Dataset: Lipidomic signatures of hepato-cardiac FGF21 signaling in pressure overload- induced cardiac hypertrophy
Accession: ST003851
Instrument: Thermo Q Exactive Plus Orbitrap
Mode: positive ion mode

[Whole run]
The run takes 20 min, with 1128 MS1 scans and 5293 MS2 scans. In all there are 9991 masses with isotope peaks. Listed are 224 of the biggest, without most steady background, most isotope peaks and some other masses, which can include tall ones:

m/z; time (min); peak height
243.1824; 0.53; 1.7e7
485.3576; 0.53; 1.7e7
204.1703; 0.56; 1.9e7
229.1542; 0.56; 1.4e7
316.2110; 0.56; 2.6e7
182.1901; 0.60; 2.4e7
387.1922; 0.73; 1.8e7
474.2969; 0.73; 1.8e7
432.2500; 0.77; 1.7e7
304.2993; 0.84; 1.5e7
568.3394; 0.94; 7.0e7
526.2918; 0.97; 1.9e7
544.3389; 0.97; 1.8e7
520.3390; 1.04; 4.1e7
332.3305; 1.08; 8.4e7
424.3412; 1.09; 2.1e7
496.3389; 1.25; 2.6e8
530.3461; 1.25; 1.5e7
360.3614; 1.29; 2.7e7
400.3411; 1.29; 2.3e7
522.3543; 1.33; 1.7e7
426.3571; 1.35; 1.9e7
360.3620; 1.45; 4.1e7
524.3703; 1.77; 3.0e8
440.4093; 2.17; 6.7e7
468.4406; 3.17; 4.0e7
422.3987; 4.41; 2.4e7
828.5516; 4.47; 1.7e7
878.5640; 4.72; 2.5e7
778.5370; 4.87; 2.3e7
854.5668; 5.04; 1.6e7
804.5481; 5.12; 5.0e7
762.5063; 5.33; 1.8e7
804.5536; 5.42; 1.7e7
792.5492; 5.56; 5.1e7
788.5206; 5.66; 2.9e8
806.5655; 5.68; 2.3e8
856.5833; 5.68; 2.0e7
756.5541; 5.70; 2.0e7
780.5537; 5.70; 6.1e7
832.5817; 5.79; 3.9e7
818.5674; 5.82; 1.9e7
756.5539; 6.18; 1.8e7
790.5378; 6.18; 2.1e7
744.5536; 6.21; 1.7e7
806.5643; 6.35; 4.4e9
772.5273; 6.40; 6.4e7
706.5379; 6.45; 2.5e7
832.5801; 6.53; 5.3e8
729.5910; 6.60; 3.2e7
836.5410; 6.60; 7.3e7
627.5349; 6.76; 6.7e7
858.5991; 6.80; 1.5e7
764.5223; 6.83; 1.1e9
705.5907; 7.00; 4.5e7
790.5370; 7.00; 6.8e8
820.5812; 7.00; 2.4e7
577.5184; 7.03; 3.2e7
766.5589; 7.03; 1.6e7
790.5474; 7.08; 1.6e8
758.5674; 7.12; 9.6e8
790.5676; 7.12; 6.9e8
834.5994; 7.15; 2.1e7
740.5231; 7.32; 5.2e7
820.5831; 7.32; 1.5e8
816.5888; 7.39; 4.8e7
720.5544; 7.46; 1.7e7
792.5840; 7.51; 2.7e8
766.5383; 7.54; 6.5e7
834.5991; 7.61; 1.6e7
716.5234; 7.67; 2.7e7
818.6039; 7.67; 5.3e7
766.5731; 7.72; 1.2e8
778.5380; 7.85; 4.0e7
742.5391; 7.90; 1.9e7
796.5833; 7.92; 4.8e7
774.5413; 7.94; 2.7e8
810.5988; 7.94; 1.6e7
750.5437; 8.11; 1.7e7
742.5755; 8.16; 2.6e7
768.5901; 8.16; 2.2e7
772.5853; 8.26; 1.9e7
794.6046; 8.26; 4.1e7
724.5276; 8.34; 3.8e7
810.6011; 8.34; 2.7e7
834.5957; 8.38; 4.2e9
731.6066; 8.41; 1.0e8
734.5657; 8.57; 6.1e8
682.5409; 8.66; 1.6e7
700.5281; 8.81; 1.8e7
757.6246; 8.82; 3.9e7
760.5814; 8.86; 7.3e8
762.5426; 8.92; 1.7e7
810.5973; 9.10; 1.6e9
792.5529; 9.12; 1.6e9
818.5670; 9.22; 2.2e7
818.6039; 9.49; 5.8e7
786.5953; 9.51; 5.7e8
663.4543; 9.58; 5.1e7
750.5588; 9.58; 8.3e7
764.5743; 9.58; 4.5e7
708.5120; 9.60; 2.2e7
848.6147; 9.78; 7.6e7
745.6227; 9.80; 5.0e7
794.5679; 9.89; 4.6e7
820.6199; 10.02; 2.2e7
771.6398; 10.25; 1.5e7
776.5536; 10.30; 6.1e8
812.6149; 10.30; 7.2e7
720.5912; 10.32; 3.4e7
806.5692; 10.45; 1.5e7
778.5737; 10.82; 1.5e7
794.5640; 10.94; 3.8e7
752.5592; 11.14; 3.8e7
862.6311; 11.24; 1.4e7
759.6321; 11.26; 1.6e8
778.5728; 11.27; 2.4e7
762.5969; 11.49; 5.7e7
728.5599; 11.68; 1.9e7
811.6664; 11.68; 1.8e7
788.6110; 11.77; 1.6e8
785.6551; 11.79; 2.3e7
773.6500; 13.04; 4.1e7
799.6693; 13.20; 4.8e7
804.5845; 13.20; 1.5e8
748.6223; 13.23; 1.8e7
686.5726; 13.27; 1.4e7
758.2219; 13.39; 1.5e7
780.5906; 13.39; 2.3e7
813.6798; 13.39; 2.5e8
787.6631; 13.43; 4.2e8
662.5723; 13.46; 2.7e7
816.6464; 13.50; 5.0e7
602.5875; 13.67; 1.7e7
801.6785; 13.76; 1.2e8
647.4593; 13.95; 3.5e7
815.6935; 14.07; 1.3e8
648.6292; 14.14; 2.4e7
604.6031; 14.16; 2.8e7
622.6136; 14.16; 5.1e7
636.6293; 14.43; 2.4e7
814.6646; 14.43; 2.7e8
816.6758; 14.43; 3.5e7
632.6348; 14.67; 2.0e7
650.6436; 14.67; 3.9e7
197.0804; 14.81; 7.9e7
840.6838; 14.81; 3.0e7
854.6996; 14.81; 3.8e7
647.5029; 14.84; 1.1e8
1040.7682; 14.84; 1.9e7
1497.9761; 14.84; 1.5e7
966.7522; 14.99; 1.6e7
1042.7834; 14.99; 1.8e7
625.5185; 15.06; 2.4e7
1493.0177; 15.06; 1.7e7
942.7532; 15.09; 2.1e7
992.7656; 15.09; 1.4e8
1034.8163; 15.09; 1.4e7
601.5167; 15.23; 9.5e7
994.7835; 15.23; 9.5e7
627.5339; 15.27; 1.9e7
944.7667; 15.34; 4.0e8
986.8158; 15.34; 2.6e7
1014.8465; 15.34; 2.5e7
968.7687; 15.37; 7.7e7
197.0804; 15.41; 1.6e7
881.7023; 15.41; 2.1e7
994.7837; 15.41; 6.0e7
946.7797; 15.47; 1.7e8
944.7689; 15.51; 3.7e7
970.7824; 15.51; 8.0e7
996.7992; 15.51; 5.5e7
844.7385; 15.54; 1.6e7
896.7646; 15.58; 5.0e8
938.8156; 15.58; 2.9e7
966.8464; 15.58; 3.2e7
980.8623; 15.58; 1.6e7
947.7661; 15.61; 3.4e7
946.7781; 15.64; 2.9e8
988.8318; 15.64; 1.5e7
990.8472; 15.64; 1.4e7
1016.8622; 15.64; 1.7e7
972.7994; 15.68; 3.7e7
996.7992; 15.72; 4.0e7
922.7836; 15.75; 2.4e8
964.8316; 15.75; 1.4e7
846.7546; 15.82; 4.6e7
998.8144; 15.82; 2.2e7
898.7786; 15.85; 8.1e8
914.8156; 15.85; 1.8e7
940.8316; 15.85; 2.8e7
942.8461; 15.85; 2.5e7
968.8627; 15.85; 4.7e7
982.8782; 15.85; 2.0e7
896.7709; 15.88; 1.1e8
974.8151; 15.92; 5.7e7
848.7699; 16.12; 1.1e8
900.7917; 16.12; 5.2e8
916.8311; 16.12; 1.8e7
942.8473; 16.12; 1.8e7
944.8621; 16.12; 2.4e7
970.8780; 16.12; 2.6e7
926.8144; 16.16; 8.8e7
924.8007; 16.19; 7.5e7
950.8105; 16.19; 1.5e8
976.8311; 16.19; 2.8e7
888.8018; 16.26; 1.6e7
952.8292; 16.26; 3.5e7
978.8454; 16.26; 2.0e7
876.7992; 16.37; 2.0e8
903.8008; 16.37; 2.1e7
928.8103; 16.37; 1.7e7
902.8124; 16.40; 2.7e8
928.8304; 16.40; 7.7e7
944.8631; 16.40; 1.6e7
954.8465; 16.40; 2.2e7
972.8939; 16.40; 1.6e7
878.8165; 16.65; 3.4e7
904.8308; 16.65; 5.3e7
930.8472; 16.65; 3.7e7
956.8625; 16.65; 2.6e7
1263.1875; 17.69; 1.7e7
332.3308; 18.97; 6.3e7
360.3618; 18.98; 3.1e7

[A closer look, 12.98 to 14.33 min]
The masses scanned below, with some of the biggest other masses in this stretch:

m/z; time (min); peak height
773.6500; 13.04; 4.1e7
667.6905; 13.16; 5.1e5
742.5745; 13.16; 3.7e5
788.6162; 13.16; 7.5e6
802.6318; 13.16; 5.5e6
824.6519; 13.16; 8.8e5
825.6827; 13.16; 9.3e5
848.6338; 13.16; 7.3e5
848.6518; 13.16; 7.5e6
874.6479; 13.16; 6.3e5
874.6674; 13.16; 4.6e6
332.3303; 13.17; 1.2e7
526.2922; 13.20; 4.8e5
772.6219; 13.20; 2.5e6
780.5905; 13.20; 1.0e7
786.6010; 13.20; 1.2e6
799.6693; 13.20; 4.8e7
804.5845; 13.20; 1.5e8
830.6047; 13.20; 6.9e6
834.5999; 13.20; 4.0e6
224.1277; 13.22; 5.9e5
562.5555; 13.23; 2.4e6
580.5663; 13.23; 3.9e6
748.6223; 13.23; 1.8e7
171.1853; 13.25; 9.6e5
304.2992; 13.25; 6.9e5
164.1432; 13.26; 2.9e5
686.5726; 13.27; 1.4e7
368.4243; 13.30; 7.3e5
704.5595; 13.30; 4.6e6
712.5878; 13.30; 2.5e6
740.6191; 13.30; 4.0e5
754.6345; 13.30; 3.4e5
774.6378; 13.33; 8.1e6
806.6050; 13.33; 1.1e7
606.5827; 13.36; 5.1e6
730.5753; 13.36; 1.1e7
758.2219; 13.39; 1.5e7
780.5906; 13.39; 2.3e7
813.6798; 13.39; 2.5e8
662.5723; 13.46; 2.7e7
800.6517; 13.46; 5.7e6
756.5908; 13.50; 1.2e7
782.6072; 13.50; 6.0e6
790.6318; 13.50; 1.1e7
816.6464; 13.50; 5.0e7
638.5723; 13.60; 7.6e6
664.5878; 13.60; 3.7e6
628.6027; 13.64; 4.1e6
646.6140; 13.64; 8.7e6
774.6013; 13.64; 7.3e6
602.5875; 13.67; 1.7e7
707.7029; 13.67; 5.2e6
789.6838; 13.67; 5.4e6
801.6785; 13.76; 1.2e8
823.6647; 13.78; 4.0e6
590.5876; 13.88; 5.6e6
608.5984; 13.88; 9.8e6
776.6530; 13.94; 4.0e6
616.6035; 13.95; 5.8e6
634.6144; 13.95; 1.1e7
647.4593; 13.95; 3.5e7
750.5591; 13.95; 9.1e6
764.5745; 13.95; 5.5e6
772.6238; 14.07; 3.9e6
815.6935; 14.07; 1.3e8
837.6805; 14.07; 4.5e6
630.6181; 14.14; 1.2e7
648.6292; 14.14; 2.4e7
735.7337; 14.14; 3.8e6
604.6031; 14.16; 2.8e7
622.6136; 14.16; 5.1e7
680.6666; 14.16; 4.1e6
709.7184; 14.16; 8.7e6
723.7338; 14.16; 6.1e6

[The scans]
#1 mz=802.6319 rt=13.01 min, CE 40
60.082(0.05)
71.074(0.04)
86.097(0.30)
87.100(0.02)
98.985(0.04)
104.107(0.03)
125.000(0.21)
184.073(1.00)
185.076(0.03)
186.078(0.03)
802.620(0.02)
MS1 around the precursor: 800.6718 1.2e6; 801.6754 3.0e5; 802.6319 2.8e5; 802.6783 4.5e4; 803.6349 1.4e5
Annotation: Level 3: PC 37:1 | C45H88NO8P | [M+H]+. Sum composition; the individual chains are not resolved.
Annotated peaks:
- 60.082: C3H10N+
- 86.097: C5H12N+
- 98.985: H4O4P+
- 125.000: C2H6O4P+
- 184.073: C5H15NO4P+

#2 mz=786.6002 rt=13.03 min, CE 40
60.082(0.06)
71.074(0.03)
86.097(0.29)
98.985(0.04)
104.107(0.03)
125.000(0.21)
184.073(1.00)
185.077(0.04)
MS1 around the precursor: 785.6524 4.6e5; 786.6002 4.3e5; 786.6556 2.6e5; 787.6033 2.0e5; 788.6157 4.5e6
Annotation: Level 3: PC 36:2 | C44H84NO8P | [M+H]+.
Annotated peaks:
- 60.082: C3H10N+
- 86.097: C5H12N+
- 125.000: C2H6O4P+
- 184.073: C5H15NO4P+

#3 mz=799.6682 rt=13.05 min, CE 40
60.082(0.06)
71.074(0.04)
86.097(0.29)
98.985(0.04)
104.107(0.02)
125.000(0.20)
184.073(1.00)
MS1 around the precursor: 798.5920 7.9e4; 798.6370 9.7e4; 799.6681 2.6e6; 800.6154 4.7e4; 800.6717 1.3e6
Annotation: sphingomyelin; SM 41:2;O2; C46H91N2O6P; [M+H]+. Sum composition; the individual chains are not resolved.
Annotated peaks:
- 60.082: C3H10N+
- 86.097: C5H12N+
- 125.000: C2H6O4P+
- 184.073: C5H15NO4P+

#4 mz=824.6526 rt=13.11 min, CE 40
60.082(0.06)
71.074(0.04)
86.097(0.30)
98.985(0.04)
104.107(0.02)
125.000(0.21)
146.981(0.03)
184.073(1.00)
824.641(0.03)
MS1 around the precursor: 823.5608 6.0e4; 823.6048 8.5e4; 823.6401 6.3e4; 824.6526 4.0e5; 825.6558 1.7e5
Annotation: Ion C48H91NO7P+, likely [M+H]+ of C48H90NO7P; structure open. Likely class: Glycerophospholipids.
Annotated peaks:
- 60.082: C3H10N+
- 86.097: C5H12N+
- 125.000: C2H6O4P+
- 184.073: C5H15NO4P+

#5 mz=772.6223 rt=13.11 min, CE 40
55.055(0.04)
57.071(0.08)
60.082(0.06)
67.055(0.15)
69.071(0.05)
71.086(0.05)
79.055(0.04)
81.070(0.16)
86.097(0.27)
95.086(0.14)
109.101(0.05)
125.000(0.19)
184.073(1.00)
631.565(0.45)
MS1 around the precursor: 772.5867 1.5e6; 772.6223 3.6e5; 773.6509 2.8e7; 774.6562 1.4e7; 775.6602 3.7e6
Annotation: Lipid PC O-36:2 (C44H86NO7P, [M+H]+); chains and positions are not fixed.
Annotated peaks:
- 55.055: C4H7+
- 57.071: C4H9+
- 60.082: C3H10N+
- 67.055: C5H7+
- 69.071: C5H9+
- 71.086: C5H11+
- 81.070: C6H9+
- 86.097: C5H12N+
- 95.086: C7H11+
- 109.101: C8H13+
- 125.000: C2H6O4P+
- 184.073: C5H15NO4P+
- 631.565: C41H75O4+

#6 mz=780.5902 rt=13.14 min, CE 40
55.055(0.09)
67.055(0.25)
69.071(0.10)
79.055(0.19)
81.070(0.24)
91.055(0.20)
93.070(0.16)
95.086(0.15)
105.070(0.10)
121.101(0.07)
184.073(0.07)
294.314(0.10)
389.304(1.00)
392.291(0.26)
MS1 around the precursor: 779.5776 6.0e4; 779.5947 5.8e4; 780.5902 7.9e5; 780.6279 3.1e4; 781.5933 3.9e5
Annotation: The ion is C45H83NO7P+. Likely class: Glycerophospholipids.
Annotated peaks:
- 55.055: C4H7+
- 67.055: C5H7+
- 69.071: C5H9+
- 79.055: C6H7+
- 81.070: C6H9+
- 91.055: C7H7+
- 93.070: C7H9+
- 95.086: C7H11+
- 105.070: C8H9+
- 121.101: C9H13+
- 184.073: C5H15NO4P+
- 389.304: C25H41O3+
- 392.291: C20H43NO4P+

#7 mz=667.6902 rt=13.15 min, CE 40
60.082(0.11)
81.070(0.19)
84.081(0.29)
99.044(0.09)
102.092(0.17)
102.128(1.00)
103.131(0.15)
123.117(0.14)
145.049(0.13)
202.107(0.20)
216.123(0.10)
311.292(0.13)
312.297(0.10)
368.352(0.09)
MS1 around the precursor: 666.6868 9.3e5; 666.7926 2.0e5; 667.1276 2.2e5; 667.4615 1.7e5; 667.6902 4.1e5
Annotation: Fragments with one fitting formula: 123.117 C9H15+, 102.128 C6H16N+, 84.081 C5H10N+, 81.070 C6H9+, 60.082 C3H10N+. Formula: undetermined. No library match. The spectrum may be mixed.

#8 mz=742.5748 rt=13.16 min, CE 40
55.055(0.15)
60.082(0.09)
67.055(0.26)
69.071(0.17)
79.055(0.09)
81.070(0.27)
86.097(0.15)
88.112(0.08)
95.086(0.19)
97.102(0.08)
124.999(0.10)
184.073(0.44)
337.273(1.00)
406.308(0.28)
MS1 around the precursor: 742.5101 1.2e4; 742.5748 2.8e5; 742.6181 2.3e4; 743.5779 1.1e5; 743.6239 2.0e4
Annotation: The ion is C42H81NO7P+. Likely class: Glycerophospholipids.
Annotated peaks:
- 55.055: C4H7+
- 60.082: C3H10N+
- 67.055: C5H7+
- 69.071: C5H9+
- 79.055: C6H7+
- 81.070: C6H9+
- 86.097: C5H12N+
- 88.112: C5H14N+
- 95.086: C7H11+
- 97.102: C7H13+
- 124.999: C2H6O4P+
- 184.073: C5H15NO4P+
- 337.273: C21H37O3+
- 406.308: C21H45NO4P+

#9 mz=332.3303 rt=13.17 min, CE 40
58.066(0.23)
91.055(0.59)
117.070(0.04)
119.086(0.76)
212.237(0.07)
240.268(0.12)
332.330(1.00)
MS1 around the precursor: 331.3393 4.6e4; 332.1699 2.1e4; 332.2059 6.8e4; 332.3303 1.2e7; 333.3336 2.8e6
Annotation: Tentative composition C23H42N+.
Annotated peaks:
- 58.066: C3H8N+
- 91.055: C7H7+
- 117.070: C9H9+
- 119.086: C9H11+
- 212.237: C14H30N+
- 240.268: C16H34N+ (loss of C7H8)
- 332.330: C23H42N+ (precursor)
Candidates for C23H42N [M]+, with the chance of each:
- dodecyl-[(4-ethylphenyl)methyl]-dimethylazanium, CCCCCCCCCCCC[N+](C)(C)Cc1ccc(CC)cc1 0.27
- Benzyl-dimethyl-tetradecylammonium, CCCCCCCCCCCCCC[N+](C)(C)Cc1ccccc1 0.08
- dodecyl-dimethyl-(1-phenylpropan-2-yl)azanium, CCCCCCCCCCCC[N+](C)(C)C(C)Cc1ccccc1 0.06
- other 0.59

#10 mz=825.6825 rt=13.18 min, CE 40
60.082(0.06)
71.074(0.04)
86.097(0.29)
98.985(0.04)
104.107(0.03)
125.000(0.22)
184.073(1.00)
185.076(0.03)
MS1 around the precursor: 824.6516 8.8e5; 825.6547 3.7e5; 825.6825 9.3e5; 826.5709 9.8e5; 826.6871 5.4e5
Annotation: The ion is C48H94N2O6P+.
Annotated peaks:
- 60.082: C3H10N+
- 86.097: C5H12N+
- 125.000: C2H6O4P+
- 184.073: C5H15NO4P+

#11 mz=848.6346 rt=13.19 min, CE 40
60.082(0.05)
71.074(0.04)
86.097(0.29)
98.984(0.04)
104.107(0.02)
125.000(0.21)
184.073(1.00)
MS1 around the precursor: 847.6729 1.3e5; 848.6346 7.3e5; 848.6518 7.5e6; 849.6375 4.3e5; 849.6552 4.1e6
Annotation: Fragments with one fitting formula: 86.097 C5H12N+, 60.082 C3H10N+. Formula: undetermined. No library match. The spectrum may be mixed.

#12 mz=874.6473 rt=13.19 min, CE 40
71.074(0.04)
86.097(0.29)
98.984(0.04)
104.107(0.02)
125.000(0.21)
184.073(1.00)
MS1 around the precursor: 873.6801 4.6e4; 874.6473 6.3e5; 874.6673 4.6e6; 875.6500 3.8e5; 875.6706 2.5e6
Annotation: Likely the lipid PC 40:2;O2 (C48H92NO10P, [M+H]+). The spectrum may be mixed.
Annotated peaks:
- 86.097: C5H12N+
- 98.984: H4O4P+
- 125.000: C2H6O4P+
- 184.073: C5H15NO4P+

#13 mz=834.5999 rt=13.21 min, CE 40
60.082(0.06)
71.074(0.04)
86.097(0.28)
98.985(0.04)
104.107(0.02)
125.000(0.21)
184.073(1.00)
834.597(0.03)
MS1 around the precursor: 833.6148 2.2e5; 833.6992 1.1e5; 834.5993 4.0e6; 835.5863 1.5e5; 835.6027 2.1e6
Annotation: Lipid: PC 40:6 (C48H84NO8P, [M+H]+).
Annotated peaks:
- 60.082: C3H10N+
- 86.097: C5H12N+
- 125.000: C2H6O4P+
- 184.073: C5H15NO4P+
- 834.597: C48H85NO8P+ (precursor)

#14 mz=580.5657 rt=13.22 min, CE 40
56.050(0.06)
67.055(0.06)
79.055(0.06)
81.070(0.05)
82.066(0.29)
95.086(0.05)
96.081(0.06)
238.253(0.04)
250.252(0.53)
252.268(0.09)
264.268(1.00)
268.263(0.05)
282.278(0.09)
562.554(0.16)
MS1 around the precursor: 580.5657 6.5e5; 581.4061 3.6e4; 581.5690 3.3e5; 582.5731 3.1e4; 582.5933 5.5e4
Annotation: ceramide; Cer 37:1;O2; C37H73NO3; [M+H]+.
Annotated peaks:
- 56.050: C3H6N+
- 67.055: C5H7+
- 79.055: C6H7+
- 81.070: C6H9+
- 82.066: C5H8N+
- 95.086: C7H11+
- 96.081: C6H10N+
- 238.253: C16H32N+
- 250.252: C17H32N+
- 264.268: C18H34N+
- 268.263: C17H34NO+
- 282.278: C18H36NO+
- 562.554: C37H72NO2+ (loss of H2O)

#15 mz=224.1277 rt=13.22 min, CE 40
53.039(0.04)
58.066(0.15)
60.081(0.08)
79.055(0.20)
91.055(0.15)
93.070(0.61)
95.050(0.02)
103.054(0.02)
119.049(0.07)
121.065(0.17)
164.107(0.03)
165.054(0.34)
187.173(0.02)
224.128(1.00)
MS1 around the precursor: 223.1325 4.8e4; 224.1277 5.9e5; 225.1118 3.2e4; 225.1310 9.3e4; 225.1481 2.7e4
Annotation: The ion is C12H18NO3+.
Annotated peaks:
- 53.039: C4H5+
- 58.066: C3H8N+
- 60.081: C3H10N+
- 79.055: C6H7+
- 91.055: C7H7+
- 93.070: C7H9+
- 119.049: C8H7O+
- 121.065: C8H9O+
- 164.107: C10H14NO+ (loss of C2H4O2)
- 165.054: C9H9O3+ (loss of C3H9N)
- 224.128: C12H18NO3+ (precursor)
Candidates for C12H18NO3 [M]+, with the chance of each:
- tyrosine betaine, C[N+](C)(C)C(Cc1ccc(O)cc1)C(=O)O 0.10
- C[N+](C)(C)CC(OC(=O)O)c1ccccc1 (in silico) 0.05
- other 0.85

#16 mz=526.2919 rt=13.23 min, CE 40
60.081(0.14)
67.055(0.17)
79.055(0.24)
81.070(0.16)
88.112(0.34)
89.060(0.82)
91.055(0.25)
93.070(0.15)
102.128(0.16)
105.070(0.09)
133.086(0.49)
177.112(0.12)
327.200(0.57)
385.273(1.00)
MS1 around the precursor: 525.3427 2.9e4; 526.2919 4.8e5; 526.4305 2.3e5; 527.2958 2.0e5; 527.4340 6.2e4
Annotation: Lipid: LPE 22:6 (C27H44NO7P, [M+H]+). Double-bond position and branching are not determined.
Annotated peaks:
- 67.055: C5H7+
- 79.055: C6H7+
- 81.070: C6H9+
- 88.112: C5H14N+
- 91.055: C7H7+
- 93.070: C7H9+
- 102.128: C6H16N+
- 105.070: C8H9+
- 327.200: C24H25N+•

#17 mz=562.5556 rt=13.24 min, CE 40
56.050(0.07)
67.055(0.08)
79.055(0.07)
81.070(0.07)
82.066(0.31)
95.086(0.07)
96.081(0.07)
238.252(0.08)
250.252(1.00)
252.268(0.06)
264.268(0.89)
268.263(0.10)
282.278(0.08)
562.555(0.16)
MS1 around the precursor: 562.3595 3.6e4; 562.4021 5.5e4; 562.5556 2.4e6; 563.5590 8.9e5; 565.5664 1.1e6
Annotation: Elutes with scan 14, and together they fit one molecule, C37H73NO3, as [M+H]+ there and [M+H-H2O]+ here. The ion is then C37H72NO2+.
Annotated peaks:
- 56.050: C3H6N+
- 67.055: C5H7+
- 79.055: C6H7+
- 81.070: C6H9+
- 82.066: C5H8N+
- 95.086: C7H11+
- 96.081: C6H10N+
- 238.252: C16H32N+
- 250.252: C17H32N+
- 252.268: C17H34N+
- 264.268: C18H34N+
- 268.263: C17H34NO+
- 282.278: C18H36NO+
- 562.555: C37H72NO2+ (precursor)

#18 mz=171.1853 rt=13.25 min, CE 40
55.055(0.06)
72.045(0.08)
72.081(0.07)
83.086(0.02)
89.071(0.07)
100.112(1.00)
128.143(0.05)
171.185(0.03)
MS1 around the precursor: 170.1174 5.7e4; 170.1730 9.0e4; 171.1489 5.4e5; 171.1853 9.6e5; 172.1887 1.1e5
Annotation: Ion C10H23N2+, likely [M+H]+ of C10H22N2; structure open.
Annotated peaks:
- 55.055: C4H7+
- 72.081: C4H10N+ (loss of C6H13N)
- 100.112: C6H14N+ (loss of C4H9N)
- 128.143: C8H18N+ (loss of C2H5N)
- 171.185: C10H23N2+ (precursor)

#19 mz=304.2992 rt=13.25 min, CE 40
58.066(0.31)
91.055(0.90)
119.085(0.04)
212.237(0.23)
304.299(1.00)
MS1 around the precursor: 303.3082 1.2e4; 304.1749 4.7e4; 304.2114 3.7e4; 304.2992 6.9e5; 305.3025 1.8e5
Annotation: [M]+ of C21H38N: Benzododecinium, CCCCCCCCCCCC[N+](C)(C)Cc1ccccc1, or an isomer much like it. Likely class: Benzene and substituted derivatives.
Annotated peaks:
- 58.066: C3H8N+
- 91.055: C7H7+
- 119.085: C9H11+
- 212.237: C14H30N+ (loss of C7H8)
- 304.299: C21H38N+ (precursor)

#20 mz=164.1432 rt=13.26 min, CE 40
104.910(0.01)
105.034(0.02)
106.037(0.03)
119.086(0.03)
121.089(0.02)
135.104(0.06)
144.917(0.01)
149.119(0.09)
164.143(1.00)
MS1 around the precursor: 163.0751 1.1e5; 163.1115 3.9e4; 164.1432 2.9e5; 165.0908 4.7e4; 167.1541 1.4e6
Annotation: The ion is C11H18N+. A better scan would help confirm this.

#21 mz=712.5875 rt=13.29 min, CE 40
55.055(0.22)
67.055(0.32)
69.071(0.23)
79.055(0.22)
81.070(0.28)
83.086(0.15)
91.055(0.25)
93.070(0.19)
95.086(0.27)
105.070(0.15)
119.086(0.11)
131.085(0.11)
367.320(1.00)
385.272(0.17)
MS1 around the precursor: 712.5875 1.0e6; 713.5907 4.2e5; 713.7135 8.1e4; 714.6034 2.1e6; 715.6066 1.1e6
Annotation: [M+NH4]+ of DG 20:1_22:6, C45H74O5 (rule-based lipid annotation). Chain lengths come from the fragments; sn-positions and double-bond positions are open.
Annotated peaks:
- 55.055: C4H7+
- 67.055: C5H7+
- 69.071: C5H9+
- 79.055: C6H7+
- 81.070: C6H9+
- 83.086: C6H11+
- 91.055: C7H7+
- 93.070: C7H9+
- 95.086: C7H11+
- 105.070: C8H9+
- 119.086: C9H11+
- 131.085: C10H11+
- 367.320: C23H43O3+

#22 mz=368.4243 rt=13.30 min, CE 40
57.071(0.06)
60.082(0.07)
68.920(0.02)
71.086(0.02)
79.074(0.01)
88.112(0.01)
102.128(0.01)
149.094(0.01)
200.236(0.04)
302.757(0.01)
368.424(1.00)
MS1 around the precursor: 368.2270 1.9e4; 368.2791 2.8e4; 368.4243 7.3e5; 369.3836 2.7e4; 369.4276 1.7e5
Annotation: The ion is C25H54N+. Likely class: Organonitrogen compounds.
Annotated peaks:
- 57.071: C4H9+
- 60.082: C3H10N+
- 71.086: C5H11+
- 88.112: C5H14N+
- 102.128: C6H16N+
- 368.424: C25H54N+ (precursor)

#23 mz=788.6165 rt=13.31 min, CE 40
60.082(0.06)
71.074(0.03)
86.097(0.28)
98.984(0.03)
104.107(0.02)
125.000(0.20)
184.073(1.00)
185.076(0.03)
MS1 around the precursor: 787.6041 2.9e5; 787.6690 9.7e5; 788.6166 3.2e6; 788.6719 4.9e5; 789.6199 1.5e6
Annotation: [M+H]+ of PC 36:1, C44H86NO8P (rule-based lipid annotation).
Annotated peaks:
- 60.082: C3H10N+
- 86.097: C5H12N+
- 125.000: C2H6O4P+
- 184.073: C5H15NO4P+

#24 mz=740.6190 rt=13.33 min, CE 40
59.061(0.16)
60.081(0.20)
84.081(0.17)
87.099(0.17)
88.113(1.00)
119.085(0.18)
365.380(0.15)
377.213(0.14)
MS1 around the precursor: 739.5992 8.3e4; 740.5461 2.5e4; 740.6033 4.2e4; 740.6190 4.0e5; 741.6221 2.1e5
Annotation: Tentative composition C47H82NO5+.
Annotated peaks:
- 119.085: C9H11+
- 365.380: C25H49O+
- 377.213: C25H29O3+

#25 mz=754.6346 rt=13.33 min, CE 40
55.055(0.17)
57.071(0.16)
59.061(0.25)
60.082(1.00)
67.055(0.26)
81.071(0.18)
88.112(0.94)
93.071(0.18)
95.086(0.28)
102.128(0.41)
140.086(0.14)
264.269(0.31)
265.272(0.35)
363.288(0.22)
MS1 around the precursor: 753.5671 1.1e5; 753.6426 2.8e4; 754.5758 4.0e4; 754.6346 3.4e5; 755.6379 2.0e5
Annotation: Fragments with one fitting formula: 102.128 C6H16N+, 95.086 C7H11+, 93.071 C7H9+, 88.112 C5H14N+, 81.071 C6H9+, 67.055 C5H7+, 60.082 C3H10N+, 59.061 C2H7N2+, 57.071 C4H9+, 55.055 C4H7+. Formula: undetermined. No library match.

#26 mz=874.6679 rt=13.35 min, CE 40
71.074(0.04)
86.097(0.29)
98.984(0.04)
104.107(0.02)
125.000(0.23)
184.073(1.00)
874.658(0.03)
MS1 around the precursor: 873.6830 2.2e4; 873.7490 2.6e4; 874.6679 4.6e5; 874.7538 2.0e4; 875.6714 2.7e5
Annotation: ether phosphatidylcholine; PC O-44:7; C52H92NO7P; [M+H]+.
Annotated peaks:
- 86.097: C5H12N+
- 98.984: H4O4P+
- 125.000: C2H6O4P+
- 184.073: C5H15NO4P+

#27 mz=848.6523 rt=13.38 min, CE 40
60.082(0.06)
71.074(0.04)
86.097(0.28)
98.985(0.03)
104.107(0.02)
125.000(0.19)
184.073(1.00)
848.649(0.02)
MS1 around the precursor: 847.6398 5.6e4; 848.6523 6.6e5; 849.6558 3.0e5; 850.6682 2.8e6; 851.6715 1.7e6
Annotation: Lipid: PC O-42:6 (C50H90NO7P, [M+H]+).
Annotated peaks:
- 60.082: C3H10N+
- 86.097: C5H12N+
- 125.000: C2H6O4P+
- 184.073: C5H15NO4P+
- 848.649: C50H91NO7P+ (precursor)

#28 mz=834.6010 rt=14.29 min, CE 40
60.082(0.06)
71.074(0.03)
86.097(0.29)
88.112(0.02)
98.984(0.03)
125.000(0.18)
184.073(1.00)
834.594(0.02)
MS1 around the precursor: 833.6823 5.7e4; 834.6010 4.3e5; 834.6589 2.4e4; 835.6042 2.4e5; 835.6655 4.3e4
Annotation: Level 3: PC 40:6 | C48H84NO8P | [M+H]+. Sum composition; the individual chains are not resolved.
Annotated peaks:
- 60.082: C3H10N+
- 86.097: C5H12N+
- 125.000: C2H6O4P+
- 184.073: C5H15NO4P+
- 834.594: C48H85NO8P+ (precursor)

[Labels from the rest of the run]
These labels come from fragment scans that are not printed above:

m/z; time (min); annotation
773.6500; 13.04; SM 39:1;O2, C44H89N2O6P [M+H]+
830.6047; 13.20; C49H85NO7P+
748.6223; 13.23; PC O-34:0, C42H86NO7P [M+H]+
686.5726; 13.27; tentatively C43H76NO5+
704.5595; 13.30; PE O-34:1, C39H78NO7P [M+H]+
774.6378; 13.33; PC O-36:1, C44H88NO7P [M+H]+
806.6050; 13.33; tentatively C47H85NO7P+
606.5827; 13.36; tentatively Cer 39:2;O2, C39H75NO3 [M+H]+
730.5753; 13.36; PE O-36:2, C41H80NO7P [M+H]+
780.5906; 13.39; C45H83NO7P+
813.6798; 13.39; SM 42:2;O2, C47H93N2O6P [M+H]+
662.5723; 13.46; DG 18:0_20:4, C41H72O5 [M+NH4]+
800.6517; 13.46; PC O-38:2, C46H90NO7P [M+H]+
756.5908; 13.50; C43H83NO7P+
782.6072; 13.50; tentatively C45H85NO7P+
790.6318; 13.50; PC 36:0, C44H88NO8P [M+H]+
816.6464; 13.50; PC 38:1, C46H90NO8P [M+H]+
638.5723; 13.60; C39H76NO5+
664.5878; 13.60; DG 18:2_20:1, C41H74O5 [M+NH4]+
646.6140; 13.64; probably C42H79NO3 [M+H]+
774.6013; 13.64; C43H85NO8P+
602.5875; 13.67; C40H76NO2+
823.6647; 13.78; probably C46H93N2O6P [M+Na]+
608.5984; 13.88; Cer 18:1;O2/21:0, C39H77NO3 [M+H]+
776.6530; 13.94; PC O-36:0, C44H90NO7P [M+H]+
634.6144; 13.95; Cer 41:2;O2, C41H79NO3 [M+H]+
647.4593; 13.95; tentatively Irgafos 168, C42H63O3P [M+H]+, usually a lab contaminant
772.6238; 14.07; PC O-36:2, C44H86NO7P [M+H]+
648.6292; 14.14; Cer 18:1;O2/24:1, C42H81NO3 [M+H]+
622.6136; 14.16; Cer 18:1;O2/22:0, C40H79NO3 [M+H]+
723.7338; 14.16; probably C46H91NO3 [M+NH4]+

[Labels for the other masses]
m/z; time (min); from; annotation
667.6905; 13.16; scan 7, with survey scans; probably an isotope peak of 666.6870
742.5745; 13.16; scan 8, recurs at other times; C42H81NO7P+ (perhaps background, or a peak's tail)
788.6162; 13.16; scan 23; PC 36:1, C44H86NO8P [M+H]+
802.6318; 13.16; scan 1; PC 37:1, C45H88NO8P [M+H]+
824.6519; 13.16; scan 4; probably C48H90NO7P [M+H]+
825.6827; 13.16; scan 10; C48H94N2O6P+
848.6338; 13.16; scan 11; unlabelled
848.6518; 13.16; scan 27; PC O-42:6, C50H90NO7P [M+H]+
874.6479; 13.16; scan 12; likely PC 40:2;O2, C48H92NO10P [M+H]+ (the spectrum may be mixed)
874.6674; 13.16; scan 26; PC O-44:7, C52H92NO7P [M+H]+
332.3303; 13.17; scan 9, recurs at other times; tentatively C23H42N+ (perhaps background, or a peak's tail)
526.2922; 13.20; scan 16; LPE 22:6, C27H44NO7P [M+H]+
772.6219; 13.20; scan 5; PC O-36:2, C44H86NO7P [M+H]+
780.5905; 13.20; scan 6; C45H83NO7P+
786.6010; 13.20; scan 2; PC 36:2, C44H84NO8P [M+H]+
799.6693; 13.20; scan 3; SM 41:2;O2, C46H91N2O6P [M+H]+
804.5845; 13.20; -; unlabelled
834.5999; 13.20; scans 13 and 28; PC 40:6, C48H84NO8P [M+H]+
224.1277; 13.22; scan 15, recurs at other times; C12H18NO3+ (perhaps background, or a peak's tail)
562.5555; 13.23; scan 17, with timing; probably [M+H-H2O]+ of the molecule that gives 580.5663 (Cer 37:1;O2)
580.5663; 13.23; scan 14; Cer 37:1;O2, C37H73NO3 [M+H]+
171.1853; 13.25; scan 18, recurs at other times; probably C10H22N2 [M+H]+ (perhaps background, or a peak's tail)
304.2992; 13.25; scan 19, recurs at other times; Benzododecinium or an isomer, C21H38N [M]+, usually a lab contaminant (perhaps background, or a peak's tail)
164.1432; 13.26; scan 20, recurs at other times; probably C11H18N+ (perhaps background, or a peak's tail)
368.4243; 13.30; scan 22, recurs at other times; C25H54N+ (perhaps background, or a peak's tail)
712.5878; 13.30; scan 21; DG 20:1_22:6, C45H74O5 [M+NH4]+
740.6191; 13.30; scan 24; tentatively C47H82NO5+
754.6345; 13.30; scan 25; unlabelled
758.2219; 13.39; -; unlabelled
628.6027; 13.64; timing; probably [M+H-H2O]+ of the molecule that gives 646.6140 (C42H79NO3)
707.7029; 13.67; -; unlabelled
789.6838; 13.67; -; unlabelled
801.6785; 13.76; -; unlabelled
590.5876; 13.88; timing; probably [M+H-H2O]+ of the molecule that gives 608.5984 (Cer 18:1;O2/21:0)
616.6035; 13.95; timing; probably [M+H-H2O]+ of the molecule that gives 634.6144 (Cer 41:2;O2)
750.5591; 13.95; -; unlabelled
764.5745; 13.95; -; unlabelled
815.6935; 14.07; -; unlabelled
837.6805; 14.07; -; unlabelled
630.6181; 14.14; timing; probably [M+H-H2O]+ of the molecule that gives 648.6292 (Cer 18:1;O2/24:1)
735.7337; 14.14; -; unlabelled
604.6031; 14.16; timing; probably [M+H-H2O]+ of the molecule that gives 622.6136 (Cer 18:1;O2/22:0)
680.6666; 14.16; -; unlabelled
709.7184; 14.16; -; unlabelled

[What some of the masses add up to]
- At 13.23 min, 2 masses probably come from one molecule, Cer 37:1;O2 (C37H73NO3): 580.5663 [M+H]+ and 562.5555 [M+H-H2O]+.
- At 13.64 min, 2 masses probably come from one molecule, C42H79NO3: 646.6140 [M+H]+ and 628.6027 [M+H-H2O]+.
- At 13.88 min, 2 masses probably come from one molecule, Cer 18:1;O2/21:0 (C39H77NO3): 608.5984 [M+H]+ and 590.5876 [M+H-H2O]+.
- At 13.95 min, 2 masses probably come from one molecule, Cer 41:2;O2 (C41H79NO3): 634.6144 [M+H]+ and 616.6035 [M+H-H2O]+.
- At 14.14 min, 2 masses probably come from one molecule, Cer 18:1;O2/24:1 (C42H81NO3): 648.6292 [M+H]+ and 630.6181 [M+H-H2O]+.
- At 14.16 min, 2 masses probably come from one molecule, Cer 18:1;O2/22:0 (C40H79NO3): 622.6136 [M+H]+ and 604.6031 [M+H-H2O]+.